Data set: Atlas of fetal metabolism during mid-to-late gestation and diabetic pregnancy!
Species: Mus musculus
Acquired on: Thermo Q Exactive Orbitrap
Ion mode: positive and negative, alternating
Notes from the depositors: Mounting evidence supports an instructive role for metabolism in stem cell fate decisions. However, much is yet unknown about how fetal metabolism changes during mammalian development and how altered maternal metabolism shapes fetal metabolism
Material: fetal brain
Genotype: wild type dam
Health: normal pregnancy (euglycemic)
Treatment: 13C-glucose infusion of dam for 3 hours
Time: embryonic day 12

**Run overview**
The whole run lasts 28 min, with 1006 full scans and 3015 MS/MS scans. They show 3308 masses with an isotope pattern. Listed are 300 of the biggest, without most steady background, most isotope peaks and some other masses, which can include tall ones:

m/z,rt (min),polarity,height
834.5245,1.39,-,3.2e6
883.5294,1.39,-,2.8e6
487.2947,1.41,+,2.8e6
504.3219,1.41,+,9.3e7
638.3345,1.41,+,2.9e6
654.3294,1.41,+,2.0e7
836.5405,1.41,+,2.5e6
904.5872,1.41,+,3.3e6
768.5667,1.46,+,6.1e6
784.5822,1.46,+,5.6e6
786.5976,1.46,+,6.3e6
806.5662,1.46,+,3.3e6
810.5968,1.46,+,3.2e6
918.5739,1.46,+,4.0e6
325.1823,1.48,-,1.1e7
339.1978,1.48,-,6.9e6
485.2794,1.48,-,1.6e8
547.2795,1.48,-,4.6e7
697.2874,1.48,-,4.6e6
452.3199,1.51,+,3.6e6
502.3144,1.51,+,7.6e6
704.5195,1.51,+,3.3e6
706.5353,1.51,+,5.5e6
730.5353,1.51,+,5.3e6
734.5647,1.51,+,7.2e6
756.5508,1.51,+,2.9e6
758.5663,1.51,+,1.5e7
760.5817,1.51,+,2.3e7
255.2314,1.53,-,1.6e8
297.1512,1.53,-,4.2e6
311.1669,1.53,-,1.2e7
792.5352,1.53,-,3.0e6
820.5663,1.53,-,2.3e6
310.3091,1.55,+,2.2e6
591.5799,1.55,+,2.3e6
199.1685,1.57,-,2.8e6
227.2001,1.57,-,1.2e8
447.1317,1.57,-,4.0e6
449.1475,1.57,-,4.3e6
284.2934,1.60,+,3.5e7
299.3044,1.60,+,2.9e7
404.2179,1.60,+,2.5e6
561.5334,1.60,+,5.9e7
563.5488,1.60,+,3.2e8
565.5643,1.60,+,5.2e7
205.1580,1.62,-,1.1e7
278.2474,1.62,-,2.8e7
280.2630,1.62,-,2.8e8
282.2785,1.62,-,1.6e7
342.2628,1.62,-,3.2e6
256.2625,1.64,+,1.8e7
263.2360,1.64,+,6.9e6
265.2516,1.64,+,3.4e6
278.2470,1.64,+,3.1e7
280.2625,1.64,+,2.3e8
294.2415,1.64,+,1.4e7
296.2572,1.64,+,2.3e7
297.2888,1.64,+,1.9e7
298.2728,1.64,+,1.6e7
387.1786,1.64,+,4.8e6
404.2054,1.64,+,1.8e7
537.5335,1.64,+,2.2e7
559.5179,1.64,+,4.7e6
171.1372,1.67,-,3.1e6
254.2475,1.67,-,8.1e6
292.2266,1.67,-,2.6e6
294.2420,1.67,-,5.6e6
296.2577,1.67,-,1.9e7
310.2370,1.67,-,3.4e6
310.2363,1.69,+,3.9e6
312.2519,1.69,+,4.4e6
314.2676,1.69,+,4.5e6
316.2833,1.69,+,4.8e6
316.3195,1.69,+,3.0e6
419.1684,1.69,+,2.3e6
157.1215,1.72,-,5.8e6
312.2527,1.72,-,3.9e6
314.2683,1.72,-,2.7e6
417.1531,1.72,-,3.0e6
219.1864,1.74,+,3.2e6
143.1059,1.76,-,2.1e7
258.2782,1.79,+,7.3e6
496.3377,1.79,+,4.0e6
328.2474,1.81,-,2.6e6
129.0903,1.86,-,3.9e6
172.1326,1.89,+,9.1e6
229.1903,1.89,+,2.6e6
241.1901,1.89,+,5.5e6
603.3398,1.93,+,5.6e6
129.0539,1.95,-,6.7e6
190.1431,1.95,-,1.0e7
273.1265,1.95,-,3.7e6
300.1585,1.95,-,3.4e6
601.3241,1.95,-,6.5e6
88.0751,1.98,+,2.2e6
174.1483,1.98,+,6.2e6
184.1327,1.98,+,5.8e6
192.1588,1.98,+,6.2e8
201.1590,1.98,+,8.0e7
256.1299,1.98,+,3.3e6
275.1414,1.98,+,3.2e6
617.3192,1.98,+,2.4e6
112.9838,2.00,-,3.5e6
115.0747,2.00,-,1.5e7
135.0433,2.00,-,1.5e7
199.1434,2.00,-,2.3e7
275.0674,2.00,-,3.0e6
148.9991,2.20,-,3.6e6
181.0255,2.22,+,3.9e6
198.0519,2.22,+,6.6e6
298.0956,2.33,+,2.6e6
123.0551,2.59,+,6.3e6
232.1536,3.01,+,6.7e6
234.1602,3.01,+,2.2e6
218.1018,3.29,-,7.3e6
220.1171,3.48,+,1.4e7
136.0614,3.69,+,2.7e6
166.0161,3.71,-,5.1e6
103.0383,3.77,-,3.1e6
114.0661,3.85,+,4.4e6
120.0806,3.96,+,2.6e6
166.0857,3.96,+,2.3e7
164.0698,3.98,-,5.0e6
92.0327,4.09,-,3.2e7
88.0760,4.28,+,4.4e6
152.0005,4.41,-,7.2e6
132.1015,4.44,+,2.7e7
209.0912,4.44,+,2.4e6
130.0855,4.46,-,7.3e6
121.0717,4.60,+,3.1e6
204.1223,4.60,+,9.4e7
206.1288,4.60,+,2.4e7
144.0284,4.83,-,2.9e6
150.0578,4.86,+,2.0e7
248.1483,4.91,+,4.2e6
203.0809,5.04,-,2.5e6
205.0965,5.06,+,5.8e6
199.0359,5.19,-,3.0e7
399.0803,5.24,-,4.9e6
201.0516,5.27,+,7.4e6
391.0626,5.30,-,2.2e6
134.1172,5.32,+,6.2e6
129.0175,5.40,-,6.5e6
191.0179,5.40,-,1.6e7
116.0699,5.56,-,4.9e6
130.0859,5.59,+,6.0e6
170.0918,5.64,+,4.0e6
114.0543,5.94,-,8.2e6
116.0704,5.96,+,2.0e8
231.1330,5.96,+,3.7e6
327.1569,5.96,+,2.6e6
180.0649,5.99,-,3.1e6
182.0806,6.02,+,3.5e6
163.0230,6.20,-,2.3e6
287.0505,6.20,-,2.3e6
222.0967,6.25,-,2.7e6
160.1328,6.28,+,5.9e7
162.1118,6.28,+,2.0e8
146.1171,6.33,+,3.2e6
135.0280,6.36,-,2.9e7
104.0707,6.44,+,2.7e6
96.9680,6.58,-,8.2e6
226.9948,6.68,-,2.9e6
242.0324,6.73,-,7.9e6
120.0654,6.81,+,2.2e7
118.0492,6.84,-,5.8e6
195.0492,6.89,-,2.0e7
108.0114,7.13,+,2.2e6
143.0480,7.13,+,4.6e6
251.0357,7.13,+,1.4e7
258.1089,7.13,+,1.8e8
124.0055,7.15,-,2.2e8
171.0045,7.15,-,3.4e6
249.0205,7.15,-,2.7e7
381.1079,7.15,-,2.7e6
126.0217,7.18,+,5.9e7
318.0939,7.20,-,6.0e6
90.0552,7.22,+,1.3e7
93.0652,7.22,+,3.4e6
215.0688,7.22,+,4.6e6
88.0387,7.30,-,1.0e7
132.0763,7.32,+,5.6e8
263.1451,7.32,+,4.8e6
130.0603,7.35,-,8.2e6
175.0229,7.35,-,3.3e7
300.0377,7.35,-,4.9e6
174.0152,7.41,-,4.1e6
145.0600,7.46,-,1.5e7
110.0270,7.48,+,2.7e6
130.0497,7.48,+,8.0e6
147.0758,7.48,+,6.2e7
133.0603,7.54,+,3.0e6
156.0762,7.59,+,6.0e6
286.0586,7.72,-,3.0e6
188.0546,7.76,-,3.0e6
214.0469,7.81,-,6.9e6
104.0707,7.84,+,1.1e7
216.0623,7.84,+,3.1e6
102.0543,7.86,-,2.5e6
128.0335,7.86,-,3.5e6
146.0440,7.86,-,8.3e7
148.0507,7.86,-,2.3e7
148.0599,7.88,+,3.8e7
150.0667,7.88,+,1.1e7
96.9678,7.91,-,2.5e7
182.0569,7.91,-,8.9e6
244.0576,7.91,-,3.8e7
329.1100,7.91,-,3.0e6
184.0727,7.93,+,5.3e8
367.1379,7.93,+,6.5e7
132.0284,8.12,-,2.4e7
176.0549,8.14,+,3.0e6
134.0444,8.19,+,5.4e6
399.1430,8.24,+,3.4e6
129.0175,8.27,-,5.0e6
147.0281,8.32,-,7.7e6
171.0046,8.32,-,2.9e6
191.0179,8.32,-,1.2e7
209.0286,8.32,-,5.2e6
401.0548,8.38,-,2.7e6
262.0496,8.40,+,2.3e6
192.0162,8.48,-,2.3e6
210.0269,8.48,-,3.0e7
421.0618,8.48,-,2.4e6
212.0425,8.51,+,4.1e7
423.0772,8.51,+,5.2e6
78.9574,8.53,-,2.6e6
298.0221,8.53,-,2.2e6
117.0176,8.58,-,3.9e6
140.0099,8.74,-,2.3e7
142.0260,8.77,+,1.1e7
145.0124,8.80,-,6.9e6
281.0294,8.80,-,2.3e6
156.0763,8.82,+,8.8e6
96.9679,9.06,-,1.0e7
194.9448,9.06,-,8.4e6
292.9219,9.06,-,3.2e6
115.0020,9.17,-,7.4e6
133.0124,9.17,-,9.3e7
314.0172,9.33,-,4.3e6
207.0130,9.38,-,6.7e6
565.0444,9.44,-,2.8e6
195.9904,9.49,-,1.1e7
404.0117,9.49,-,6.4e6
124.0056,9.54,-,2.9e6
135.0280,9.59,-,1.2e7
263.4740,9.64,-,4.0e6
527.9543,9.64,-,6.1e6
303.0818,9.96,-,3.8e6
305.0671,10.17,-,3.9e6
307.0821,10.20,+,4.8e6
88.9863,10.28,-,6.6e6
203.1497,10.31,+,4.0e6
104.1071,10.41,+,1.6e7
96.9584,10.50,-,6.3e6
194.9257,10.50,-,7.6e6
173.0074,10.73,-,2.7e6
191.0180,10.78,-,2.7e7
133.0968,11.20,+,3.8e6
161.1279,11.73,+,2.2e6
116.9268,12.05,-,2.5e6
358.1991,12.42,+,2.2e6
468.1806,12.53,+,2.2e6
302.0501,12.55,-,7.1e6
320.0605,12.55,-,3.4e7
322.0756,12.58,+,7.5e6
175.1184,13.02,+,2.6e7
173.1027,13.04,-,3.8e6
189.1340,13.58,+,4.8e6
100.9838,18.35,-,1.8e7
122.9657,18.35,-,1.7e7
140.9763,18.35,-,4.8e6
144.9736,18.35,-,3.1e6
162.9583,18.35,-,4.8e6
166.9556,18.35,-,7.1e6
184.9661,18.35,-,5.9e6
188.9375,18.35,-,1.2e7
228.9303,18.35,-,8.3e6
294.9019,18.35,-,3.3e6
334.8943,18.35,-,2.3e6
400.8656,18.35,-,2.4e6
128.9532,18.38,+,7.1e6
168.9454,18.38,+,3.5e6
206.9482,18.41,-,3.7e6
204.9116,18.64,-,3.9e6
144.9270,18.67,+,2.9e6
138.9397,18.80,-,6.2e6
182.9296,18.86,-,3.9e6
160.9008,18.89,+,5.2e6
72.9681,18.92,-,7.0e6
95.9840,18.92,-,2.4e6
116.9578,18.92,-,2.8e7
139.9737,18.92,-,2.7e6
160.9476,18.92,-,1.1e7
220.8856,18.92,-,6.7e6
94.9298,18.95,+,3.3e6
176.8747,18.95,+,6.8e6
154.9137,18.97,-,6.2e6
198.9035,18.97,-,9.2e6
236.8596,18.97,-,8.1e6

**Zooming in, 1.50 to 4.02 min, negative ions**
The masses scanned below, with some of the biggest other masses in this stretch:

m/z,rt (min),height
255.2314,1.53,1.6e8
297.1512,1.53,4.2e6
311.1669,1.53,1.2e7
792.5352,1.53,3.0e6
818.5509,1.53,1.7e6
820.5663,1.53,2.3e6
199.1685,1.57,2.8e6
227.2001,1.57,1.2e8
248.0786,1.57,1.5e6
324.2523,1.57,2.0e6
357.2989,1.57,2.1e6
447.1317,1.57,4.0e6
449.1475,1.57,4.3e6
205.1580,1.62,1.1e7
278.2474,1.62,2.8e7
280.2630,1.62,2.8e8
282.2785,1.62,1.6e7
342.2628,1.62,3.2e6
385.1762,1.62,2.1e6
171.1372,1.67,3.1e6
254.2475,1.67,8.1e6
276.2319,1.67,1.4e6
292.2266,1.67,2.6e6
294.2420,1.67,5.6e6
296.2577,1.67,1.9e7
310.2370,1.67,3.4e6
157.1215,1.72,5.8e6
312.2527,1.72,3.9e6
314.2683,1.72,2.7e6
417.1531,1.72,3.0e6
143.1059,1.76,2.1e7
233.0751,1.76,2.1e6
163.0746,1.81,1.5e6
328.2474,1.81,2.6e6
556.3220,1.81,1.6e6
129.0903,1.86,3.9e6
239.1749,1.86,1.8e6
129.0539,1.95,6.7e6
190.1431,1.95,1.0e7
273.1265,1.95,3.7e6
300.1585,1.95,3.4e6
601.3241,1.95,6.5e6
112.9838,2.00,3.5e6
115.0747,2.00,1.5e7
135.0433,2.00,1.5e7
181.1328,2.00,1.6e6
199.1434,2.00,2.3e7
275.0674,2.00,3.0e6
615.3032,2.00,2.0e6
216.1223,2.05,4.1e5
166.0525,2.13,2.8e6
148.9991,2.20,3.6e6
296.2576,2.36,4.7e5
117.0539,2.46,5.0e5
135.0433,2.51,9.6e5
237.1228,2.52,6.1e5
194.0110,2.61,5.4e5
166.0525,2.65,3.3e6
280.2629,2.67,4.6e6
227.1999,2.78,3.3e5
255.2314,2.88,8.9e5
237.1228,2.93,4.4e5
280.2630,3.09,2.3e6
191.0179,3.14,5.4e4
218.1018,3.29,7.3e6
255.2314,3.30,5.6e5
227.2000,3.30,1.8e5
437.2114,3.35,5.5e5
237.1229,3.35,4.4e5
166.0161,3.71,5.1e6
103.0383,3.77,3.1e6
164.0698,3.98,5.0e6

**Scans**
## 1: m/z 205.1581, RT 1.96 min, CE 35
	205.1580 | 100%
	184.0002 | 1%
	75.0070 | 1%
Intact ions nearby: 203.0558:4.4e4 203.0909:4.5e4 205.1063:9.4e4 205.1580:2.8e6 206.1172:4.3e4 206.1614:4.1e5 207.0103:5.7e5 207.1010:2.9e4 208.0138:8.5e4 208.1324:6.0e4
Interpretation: Composition C14H21O-; not identified further. This scan alone may not settle the call.

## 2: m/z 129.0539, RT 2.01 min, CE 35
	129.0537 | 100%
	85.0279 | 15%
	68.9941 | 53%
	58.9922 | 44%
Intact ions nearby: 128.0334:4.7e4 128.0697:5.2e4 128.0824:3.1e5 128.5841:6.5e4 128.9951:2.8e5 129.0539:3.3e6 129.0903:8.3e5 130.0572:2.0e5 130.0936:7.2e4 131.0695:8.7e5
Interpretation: Ion C6H9O3-, likely [M-H]- of C6H10O3; structure open.

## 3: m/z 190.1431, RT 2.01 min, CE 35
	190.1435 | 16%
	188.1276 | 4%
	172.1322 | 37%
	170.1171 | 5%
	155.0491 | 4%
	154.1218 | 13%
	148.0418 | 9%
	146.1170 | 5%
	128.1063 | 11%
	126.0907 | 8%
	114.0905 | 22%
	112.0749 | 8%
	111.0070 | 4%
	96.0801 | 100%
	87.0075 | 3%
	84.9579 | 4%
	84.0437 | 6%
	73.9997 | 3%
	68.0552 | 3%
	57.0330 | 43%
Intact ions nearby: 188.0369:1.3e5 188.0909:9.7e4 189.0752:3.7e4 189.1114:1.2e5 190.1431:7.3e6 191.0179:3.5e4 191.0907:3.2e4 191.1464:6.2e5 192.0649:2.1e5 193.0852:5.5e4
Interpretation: Composition C9H20NO3-; not identified further.

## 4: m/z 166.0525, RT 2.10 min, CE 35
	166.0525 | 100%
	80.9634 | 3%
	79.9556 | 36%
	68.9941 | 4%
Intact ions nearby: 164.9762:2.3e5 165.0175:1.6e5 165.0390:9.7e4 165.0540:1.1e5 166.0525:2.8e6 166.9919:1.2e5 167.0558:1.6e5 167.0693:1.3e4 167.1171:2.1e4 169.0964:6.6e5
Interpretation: Likely inorganic or metal-containing ion. This scan alone may not settle the call.

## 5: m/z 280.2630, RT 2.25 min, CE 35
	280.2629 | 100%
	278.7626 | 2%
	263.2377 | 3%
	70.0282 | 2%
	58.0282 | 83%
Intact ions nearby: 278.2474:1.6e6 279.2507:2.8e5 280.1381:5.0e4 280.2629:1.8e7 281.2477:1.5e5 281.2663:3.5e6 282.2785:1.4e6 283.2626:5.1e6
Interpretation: Composition C18H34NO-; not identified further.

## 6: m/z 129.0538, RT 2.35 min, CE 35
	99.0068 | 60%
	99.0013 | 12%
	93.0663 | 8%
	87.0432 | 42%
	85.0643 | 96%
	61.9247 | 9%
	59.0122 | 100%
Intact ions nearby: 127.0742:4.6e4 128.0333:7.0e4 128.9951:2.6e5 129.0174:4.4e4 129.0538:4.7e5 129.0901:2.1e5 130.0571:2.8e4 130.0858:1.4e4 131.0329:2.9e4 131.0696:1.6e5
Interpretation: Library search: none. Formula: undetermined. Precursor loses C2H2O to 87.0432, CO2 to 85.0643. The spectrum may be mixed.

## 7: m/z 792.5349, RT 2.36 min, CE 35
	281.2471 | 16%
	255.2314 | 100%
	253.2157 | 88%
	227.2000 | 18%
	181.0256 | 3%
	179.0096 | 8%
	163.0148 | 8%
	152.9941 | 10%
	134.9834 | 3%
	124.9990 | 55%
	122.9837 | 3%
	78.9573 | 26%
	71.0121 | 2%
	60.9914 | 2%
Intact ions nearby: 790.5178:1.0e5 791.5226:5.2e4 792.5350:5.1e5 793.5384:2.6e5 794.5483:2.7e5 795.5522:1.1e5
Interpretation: [M-H]- of C41H80NO11P; a weak lead is CCCCCCCCCCCCCCCC(=O)OCC(COP(=O)(O)OCCNC(=O)OCCOC)OC(=O)CCCCCCCCCCCCCCC or something close to it.
Fragment ions: 281.2471 = C18H33O2- | 255.2314 = C16H31O2- | 253.2157 = C16H29O2- | 227.2000 = C14H27O2-

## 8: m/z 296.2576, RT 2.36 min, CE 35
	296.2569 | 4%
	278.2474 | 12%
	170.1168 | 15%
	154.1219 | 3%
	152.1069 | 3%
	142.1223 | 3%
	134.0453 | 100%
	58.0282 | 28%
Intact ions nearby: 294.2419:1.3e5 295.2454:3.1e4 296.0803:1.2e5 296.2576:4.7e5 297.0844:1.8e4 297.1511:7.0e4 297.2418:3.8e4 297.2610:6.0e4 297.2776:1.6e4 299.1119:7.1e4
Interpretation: Composition C18H34NO2-; not identified further. This scan alone may not settle the call. Some main peaks are unassigned, so the spectrum may be mixed.

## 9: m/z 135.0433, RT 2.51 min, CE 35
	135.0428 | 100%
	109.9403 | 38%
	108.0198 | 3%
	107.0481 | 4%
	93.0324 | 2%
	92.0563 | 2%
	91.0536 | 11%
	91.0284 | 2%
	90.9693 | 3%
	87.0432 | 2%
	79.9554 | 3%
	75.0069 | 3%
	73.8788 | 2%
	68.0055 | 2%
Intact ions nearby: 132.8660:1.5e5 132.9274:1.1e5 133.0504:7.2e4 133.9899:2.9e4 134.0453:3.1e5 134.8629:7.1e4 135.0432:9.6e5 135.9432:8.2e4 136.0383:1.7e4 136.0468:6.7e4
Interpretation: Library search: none. Formula: undetermined. Precursor loses CO to 107.0481, CO2 to 91.0536.

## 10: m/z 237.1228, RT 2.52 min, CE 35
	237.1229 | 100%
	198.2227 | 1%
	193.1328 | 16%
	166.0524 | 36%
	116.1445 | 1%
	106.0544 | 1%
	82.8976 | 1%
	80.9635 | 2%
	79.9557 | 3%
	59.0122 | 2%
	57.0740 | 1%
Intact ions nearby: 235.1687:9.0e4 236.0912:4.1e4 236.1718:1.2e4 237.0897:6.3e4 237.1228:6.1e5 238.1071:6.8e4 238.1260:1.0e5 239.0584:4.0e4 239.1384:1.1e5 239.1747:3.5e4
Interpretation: Tentative composition C12H17N2O3-. This scan alone may not settle the call.

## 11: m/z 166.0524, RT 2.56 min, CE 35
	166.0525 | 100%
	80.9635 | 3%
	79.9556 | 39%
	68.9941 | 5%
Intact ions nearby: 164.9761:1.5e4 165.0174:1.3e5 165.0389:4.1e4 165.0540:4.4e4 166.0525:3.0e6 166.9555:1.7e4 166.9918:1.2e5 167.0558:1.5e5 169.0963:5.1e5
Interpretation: Likely inorganic or metal-containing ion. This scan alone may not settle the call.

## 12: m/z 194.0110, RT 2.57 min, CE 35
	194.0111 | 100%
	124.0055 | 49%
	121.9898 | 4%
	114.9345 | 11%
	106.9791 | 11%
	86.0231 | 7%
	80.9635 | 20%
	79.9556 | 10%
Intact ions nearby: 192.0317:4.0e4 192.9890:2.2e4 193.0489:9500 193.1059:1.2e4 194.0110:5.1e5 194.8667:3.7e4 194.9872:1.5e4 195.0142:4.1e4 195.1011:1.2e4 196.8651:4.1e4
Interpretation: Ion C5H8NO5S-, likely [M-H]- of C5H9NO5S; structure open.

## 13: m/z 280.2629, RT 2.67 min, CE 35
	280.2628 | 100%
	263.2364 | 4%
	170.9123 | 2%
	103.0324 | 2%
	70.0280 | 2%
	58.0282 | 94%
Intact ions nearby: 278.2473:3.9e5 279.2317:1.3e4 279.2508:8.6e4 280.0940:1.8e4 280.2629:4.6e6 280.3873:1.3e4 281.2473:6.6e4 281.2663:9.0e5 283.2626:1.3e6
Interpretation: Composition C18H34NO-; not identified further.

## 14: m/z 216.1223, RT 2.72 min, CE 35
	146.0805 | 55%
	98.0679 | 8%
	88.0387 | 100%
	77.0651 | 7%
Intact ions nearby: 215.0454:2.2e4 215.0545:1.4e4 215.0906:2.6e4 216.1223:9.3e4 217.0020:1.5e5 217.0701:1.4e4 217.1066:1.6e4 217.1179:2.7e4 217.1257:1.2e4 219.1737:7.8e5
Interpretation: Composition C10H18NO4-; not identified further. This scan alone may not settle the call. Some main peaks are unassigned, so the spectrum may be mixed.

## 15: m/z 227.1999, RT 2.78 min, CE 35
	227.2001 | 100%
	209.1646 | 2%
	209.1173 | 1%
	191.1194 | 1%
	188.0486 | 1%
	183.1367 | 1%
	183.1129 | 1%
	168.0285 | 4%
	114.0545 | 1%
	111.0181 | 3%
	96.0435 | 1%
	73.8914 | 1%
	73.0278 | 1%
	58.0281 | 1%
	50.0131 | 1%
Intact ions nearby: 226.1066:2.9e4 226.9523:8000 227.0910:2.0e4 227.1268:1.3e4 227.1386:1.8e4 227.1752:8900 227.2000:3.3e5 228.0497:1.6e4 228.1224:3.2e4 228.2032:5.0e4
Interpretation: Tentative composition C14H27O2-. This scan alone may not settle the call.

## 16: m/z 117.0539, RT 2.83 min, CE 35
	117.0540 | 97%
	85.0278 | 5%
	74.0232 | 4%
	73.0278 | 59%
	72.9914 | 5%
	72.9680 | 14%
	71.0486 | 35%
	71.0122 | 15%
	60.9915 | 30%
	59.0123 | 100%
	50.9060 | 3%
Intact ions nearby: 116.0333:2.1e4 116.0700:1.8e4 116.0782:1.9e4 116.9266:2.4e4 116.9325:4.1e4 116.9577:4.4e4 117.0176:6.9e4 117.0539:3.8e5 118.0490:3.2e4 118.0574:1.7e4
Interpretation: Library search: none. Formula: undetermined. Precursor loses CH2O2 to 71.0486, C2H6O to 71.0122, C4H8 to 60.9915.

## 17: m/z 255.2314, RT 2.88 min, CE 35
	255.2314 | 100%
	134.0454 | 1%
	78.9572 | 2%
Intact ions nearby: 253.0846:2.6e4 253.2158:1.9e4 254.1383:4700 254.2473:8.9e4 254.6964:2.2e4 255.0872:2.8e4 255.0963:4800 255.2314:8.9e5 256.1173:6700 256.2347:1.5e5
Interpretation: Ion C16H31O2-, likely [M-H]- of C16H32O2; structure open.

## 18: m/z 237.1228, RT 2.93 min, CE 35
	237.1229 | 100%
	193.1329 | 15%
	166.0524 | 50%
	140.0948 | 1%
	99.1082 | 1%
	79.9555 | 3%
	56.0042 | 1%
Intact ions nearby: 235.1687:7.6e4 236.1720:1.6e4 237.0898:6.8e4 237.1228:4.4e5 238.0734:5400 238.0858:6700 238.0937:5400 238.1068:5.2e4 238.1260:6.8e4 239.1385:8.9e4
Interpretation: Tentative composition C12H17N2O3-. This scan alone may not settle the call.

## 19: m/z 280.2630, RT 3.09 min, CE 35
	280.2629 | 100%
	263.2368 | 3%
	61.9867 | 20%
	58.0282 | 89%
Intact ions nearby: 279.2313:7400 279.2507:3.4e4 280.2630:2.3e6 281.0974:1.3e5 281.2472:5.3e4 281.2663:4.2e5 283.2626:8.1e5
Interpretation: Composition C18H34NO-; not identified further. Some main peaks are unassigned, so the spectrum may be mixed.

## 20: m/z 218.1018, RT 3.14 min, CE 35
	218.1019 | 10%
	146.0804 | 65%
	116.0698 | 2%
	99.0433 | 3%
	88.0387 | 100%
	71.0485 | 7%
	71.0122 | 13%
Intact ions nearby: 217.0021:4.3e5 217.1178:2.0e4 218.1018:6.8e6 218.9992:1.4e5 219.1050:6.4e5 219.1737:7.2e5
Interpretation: Composition C9H16NO5-; not identified further.

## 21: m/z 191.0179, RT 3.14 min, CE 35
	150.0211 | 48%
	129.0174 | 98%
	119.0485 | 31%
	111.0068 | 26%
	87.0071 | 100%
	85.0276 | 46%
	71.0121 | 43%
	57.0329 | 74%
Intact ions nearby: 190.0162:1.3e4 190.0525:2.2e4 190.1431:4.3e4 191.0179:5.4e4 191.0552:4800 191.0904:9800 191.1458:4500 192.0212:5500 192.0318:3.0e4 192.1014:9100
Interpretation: Composition C6H7O7-; not identified further. Some main peaks are unassigned, so the spectrum may be mixed.

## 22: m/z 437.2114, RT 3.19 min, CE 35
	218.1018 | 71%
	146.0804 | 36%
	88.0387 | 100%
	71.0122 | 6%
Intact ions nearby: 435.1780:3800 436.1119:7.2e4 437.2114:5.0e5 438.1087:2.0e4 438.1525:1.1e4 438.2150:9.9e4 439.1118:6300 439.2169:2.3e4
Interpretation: Composition C18H33N2O10-; not identified further.

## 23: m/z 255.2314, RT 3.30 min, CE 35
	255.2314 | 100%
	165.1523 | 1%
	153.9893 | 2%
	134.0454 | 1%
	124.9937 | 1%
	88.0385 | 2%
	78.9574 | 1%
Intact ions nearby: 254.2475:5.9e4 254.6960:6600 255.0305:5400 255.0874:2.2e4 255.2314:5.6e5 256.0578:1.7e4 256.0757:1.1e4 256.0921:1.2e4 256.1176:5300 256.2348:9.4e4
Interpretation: Ion C16H31O2-, likely [M-H]- of C16H32O2; structure open.

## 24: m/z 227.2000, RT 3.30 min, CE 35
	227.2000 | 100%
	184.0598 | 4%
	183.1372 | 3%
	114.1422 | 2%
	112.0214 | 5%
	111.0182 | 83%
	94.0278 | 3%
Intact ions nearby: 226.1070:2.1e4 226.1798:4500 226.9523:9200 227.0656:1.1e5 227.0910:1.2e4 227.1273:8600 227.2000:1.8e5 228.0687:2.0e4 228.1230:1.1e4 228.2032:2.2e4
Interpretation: Tentative composition C14H27O2-.

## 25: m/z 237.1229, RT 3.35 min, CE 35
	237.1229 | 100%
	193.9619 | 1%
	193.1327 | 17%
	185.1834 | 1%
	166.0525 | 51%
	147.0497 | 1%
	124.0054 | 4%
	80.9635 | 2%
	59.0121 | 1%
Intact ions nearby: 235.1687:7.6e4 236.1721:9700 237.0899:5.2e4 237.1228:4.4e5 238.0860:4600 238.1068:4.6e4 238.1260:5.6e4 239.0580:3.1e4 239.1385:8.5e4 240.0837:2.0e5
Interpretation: Tentative composition C12H17N2O3-. This scan alone may not settle the call.

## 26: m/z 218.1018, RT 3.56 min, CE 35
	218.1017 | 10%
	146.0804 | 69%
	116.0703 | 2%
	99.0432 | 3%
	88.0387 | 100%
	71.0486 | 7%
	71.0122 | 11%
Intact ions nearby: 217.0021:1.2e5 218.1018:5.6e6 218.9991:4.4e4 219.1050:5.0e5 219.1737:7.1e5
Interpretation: [M-H]- of C9H17NO5: pantothenic acid, CC(C)(CO)C(O)C(=O)NCCC(=O)O.

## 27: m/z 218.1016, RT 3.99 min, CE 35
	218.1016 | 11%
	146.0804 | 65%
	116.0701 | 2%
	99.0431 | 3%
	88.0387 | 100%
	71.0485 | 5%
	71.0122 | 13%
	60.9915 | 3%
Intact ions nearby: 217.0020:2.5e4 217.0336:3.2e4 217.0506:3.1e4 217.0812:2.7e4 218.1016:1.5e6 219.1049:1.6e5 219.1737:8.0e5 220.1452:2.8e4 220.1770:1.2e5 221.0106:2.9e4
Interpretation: [M-H]- of C9H17NO5: pantothenic acid, CC(C)(CO)C(O)C(=O)NCCC(=O)O.

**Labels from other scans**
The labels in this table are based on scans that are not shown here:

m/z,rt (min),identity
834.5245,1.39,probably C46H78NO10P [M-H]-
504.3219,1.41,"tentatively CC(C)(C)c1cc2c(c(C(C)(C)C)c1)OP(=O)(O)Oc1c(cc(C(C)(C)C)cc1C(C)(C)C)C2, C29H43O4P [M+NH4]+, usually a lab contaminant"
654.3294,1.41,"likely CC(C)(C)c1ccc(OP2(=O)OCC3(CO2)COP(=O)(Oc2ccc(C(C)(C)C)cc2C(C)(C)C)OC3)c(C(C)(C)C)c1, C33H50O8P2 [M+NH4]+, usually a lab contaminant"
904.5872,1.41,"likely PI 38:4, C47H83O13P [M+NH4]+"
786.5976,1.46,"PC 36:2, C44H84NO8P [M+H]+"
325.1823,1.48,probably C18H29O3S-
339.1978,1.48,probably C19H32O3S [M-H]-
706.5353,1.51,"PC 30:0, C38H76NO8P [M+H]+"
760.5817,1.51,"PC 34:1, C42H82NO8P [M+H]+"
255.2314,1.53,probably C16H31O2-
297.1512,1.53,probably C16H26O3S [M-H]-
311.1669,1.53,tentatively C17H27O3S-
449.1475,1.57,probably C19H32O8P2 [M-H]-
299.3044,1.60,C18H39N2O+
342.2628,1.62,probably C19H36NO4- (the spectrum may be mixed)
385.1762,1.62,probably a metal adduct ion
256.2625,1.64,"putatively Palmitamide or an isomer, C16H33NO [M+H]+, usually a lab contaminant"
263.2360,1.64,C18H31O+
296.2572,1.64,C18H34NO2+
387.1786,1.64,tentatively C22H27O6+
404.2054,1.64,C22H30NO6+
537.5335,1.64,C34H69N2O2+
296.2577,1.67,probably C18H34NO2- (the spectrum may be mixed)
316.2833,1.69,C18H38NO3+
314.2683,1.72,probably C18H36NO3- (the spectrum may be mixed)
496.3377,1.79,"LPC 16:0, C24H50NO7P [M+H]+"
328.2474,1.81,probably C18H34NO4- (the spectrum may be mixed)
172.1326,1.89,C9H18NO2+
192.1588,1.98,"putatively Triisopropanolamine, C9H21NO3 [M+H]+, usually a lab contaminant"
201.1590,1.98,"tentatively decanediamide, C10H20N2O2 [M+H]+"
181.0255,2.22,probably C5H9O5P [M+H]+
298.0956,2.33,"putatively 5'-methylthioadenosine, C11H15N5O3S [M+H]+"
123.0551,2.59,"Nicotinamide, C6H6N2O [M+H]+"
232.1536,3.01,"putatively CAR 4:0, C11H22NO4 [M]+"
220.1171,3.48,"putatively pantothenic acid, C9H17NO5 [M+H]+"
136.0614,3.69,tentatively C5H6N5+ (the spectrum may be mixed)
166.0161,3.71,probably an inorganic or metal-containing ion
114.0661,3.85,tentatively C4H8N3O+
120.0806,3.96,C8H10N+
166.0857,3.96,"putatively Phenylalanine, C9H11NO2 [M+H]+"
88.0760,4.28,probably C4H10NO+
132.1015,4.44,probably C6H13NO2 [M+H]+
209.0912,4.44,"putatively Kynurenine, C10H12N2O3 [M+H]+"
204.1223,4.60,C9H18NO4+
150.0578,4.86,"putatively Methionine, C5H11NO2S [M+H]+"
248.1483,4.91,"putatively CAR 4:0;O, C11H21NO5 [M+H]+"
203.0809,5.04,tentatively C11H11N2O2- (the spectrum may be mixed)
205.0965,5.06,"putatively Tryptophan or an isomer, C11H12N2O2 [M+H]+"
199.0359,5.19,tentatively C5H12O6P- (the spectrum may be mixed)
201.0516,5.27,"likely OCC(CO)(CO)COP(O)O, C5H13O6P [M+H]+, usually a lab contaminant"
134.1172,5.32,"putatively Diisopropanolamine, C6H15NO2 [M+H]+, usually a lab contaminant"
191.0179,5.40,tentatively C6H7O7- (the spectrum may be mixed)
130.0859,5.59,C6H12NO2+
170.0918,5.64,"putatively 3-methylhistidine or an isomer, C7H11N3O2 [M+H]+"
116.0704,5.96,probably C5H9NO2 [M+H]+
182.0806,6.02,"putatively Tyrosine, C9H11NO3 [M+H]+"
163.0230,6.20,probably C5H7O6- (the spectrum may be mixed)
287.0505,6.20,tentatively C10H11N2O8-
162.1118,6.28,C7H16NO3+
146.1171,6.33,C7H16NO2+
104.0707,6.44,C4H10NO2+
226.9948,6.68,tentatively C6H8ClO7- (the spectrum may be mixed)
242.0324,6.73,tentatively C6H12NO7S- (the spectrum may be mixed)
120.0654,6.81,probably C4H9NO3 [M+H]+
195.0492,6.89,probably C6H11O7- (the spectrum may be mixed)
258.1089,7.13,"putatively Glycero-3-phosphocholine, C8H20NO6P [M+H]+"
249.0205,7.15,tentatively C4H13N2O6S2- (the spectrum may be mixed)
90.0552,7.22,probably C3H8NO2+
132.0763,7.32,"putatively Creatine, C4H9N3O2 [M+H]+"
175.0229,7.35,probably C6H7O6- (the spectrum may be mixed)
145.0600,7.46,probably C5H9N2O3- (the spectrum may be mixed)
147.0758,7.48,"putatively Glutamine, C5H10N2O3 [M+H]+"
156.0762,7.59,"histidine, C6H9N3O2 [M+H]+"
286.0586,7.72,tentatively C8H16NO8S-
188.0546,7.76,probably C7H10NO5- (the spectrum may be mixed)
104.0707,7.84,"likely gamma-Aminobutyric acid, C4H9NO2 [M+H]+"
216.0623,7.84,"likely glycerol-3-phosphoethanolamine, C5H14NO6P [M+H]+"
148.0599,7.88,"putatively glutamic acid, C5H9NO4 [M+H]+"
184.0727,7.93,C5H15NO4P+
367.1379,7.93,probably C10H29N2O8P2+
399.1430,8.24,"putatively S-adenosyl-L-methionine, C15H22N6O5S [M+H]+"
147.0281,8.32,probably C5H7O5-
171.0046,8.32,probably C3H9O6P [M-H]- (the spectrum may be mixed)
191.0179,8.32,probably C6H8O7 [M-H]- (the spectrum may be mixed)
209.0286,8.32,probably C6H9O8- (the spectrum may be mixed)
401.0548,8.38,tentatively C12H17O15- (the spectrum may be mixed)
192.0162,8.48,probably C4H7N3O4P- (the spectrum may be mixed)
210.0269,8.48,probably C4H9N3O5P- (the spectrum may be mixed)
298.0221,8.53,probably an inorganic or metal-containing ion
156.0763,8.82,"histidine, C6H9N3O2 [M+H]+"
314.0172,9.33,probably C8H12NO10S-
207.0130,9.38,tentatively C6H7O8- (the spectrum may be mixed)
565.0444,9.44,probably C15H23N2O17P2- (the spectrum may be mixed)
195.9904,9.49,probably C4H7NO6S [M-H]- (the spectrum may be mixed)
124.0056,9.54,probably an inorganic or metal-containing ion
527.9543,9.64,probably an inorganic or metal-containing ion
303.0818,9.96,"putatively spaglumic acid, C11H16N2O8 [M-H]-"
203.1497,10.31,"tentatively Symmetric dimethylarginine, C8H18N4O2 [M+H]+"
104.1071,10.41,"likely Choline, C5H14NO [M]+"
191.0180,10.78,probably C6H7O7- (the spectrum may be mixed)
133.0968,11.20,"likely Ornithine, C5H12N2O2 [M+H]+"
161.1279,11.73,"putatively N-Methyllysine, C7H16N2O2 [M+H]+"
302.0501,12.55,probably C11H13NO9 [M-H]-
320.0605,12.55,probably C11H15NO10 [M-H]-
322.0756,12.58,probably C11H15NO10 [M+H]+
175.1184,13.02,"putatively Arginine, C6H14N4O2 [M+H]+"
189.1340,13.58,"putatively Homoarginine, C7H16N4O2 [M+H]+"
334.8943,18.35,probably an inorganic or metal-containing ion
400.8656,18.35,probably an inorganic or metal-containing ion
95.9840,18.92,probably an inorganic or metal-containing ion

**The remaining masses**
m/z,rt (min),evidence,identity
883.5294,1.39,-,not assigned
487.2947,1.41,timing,"probably [M+H]+ of the molecule that gives 504.3219 (C29H43O4P), usually a lab contaminant"
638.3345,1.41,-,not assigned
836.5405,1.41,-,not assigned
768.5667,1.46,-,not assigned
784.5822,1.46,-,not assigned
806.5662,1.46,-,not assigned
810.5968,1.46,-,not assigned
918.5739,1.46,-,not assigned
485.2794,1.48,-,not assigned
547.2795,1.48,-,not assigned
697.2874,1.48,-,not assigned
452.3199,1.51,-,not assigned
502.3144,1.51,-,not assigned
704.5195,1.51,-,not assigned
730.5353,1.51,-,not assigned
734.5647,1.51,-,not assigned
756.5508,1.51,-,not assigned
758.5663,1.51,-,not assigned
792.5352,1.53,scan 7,"tentatively CCCCCCCCCCCCCCCC(=O)OCC(COP(=O)(O)OCCNC(=O)OCCOC)OC(=O)CCCCCCCCCCCCCCC or an isomer, C41H80NO11P [M-H]-"
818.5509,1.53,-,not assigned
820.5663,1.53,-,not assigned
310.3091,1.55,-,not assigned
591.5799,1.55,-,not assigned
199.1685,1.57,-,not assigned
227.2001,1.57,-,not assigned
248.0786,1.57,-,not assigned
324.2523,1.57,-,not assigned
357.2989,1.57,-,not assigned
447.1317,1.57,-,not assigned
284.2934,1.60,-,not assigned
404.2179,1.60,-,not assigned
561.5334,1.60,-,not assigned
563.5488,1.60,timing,probably [2M+H]+ of the molecule that gives 299.3044 (C18H35NO)
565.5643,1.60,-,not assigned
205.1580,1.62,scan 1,probably C14H21O-
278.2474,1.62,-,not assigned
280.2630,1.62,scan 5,probably C18H34NO-
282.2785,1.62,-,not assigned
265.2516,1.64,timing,probably [M+H-NH3]+ of the molecule that gives 299.3044 (C18H35NO)
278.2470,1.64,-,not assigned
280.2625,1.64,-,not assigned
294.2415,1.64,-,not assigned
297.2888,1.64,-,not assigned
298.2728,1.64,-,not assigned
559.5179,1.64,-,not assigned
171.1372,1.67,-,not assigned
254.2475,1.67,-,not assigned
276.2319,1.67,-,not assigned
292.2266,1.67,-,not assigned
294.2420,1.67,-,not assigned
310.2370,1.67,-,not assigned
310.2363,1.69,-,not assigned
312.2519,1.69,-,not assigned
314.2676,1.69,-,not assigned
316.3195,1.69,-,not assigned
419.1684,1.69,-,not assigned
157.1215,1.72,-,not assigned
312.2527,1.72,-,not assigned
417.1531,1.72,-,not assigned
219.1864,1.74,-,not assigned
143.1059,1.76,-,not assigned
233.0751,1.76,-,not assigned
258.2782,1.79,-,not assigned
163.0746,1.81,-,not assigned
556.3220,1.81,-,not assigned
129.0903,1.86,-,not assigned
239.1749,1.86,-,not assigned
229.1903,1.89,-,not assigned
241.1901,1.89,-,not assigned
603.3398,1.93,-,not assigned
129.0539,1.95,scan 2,probably C6H10O3 [M-H]-
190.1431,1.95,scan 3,probably C9H20NO3-
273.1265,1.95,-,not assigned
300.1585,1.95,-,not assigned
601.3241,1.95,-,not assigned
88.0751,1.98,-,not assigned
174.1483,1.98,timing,"probably [M+H-H2O]+ of the molecule that gives 192.1588 (putatively Triisopropanolamine), usually a lab contaminant"
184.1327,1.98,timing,probably [M+H-NH3]+ of the molecule that gives 201.1590 (tentatively decanediamide)
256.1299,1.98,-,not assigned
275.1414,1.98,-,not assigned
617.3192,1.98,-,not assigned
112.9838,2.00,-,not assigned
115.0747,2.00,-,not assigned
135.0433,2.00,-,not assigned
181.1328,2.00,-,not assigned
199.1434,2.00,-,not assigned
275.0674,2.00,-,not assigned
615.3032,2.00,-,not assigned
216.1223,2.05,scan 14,probably C10H18NO4- (the spectrum may be mixed)
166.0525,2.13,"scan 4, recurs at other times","probably an inorganic or metal-containing ion (perhaps background, or a peak's tail)"
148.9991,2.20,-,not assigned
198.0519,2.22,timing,probably [M+NH4]+ of the molecule that gives 181.0255 (C5H9O5P)
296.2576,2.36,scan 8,probably C18H34NO2- (the spectrum may be mixed)
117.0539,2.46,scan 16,not assigned
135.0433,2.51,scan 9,not assigned
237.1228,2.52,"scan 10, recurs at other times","tentatively C12H17N2O3- (perhaps background, or a peak's tail)"
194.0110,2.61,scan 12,probably C5H9NO5S [M-H]-
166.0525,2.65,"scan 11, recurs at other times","probably an inorganic or metal-containing ion (perhaps background, or a peak's tail)"
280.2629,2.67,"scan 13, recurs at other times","probably C18H34NO- (perhaps background, or a peak's tail)"
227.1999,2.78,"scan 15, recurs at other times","tentatively C14H27O2- (perhaps background, or a peak's tail)"
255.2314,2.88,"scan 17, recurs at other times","probably C16H32O2 [M-H]- (perhaps background, or a peak's tail)"
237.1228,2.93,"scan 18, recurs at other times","tentatively C12H17N2O3- (perhaps background, or a peak's tail)"
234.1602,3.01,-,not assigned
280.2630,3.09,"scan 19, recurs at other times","probably C18H34NO- (the spectrum may be mixed) (perhaps background, or a peak's tail)"
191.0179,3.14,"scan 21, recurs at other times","probably C6H7O7- (the spectrum may be mixed) (perhaps background, or a peak's tail)"
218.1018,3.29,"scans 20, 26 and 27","likely pantothenic acid, C9H17NO5 [M-H]-"
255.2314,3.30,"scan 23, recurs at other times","probably C16H32O2 [M-H]- (perhaps background, or a peak's tail)"
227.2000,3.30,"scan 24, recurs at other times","tentatively C14H27O2- (perhaps background, or a peak's tail)"
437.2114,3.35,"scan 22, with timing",probably [2M-H]- of the molecule that gives 218.1018 (likely pantothenic acid)
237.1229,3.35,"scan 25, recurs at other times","tentatively C12H17N2O3- (perhaps background, or a peak's tail)"
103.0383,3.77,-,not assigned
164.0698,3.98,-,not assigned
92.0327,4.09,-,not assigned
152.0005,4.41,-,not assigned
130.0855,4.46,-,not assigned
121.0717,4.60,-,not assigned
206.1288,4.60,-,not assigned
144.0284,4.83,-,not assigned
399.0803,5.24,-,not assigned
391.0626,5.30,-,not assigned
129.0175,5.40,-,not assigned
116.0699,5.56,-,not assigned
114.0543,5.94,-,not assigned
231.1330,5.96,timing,probably [2M+H]+ of the molecule that gives 116.0704 (C5H9NO2)
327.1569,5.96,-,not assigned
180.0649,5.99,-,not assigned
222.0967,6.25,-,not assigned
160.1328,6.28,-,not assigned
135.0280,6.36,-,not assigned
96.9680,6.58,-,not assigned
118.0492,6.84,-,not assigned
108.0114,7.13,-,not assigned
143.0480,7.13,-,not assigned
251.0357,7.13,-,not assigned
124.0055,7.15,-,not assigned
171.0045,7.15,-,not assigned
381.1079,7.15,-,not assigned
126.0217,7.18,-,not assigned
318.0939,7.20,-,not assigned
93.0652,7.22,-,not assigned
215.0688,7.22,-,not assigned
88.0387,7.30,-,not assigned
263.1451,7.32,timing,probably [2M+H]+ of the molecule that gives 132.0763 (putatively Creatine)
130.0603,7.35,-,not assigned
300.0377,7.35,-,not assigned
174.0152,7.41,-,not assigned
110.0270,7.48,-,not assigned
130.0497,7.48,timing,probably [M+H-NH3]+ of the molecule that gives 147.0758 (putatively Glutamine)
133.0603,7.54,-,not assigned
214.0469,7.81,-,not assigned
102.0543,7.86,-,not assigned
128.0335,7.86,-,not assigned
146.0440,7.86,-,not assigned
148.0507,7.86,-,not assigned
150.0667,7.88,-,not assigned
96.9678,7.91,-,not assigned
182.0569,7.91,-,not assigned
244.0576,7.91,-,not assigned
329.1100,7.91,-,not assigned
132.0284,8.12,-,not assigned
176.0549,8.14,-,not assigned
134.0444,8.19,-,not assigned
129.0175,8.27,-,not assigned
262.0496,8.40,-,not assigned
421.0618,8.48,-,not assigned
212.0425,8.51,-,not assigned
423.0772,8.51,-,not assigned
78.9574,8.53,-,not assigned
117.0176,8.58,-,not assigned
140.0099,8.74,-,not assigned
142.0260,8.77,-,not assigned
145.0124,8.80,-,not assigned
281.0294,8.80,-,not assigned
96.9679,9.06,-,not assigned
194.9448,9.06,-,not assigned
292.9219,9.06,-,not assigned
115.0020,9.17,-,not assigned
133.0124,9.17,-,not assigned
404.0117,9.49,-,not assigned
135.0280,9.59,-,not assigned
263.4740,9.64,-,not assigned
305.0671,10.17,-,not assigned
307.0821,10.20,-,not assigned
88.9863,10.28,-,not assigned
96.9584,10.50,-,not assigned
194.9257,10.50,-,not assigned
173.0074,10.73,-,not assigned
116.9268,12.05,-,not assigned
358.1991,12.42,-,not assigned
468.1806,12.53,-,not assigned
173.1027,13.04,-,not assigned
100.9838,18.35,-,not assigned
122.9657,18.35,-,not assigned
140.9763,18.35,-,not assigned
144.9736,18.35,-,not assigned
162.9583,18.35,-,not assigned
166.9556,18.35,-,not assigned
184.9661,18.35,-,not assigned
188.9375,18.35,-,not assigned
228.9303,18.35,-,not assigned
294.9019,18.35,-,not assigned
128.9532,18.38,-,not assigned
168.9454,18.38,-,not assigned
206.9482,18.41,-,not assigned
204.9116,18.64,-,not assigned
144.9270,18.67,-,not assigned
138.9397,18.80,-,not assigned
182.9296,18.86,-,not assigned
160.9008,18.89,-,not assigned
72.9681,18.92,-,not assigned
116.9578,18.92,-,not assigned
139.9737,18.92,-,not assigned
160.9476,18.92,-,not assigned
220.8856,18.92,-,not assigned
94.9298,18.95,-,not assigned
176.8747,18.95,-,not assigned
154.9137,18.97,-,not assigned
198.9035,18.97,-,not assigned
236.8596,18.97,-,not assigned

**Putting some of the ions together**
- At 1.41 min, 2 masses probably come from one molecule, tentatively CC(C)(C)c1cc2c(c(C(C)(C)C)c1)OP(=O)(O)Oc1c(cc(C(C)(C)C)cc1C(C)(C)C)C2 (C29H43O4P), usually a lab contaminant: 504.3219 [M+NH4]+ and 487.2947 [M+H]+.
- At 1.60 min, 3 masses probably come from one molecule, C18H35NO: 299.3044 [M+NH4]+, 563.5488 [2M+H]+ and 265.2516 [M+H-NH3]+.
- At 1.98 min, 2 masses probably come from one molecule, putatively Triisopropanolamine (C9H21NO3), usually a lab contaminant: 192.1588 [M+H]+ and 174.1483 [M+H-H2O]+.
- At 1.98 min, 2 masses probably come from one molecule, tentatively decanediamide (C10H20N2O2): 201.1590 [M+H]+ and 184.1327 [M+H-NH3]+.
- At 2.22 min, 2 masses probably come from one molecule, C5H9O5P: 181.0255 [M+H]+ and 198.0519 [M+NH4]+.
- At 3.29 min, 2 masses probably come from one molecule, likely pantothenic acid (C9H17NO5): 218.1018 [M-H]- and 437.2114 [2M-H]-.
- At 5.96 min, 2 masses probably come from one molecule, C5H9NO2: 116.0704 [M+H]+ and 231.1330 [2M+H]+.
- At 7.32 min, 2 masses probably come from one molecule, putatively Creatine (C4H9N3O2): 132.0763 [M+H]+ and 263.1451 [2M+H]+.
- At 7.48 min, 2 masses probably come from one molecule, putatively Glutamine (C5H10N2O3): 147.0758 [M+H]+ and 130.0497 [M+H-NH3]+.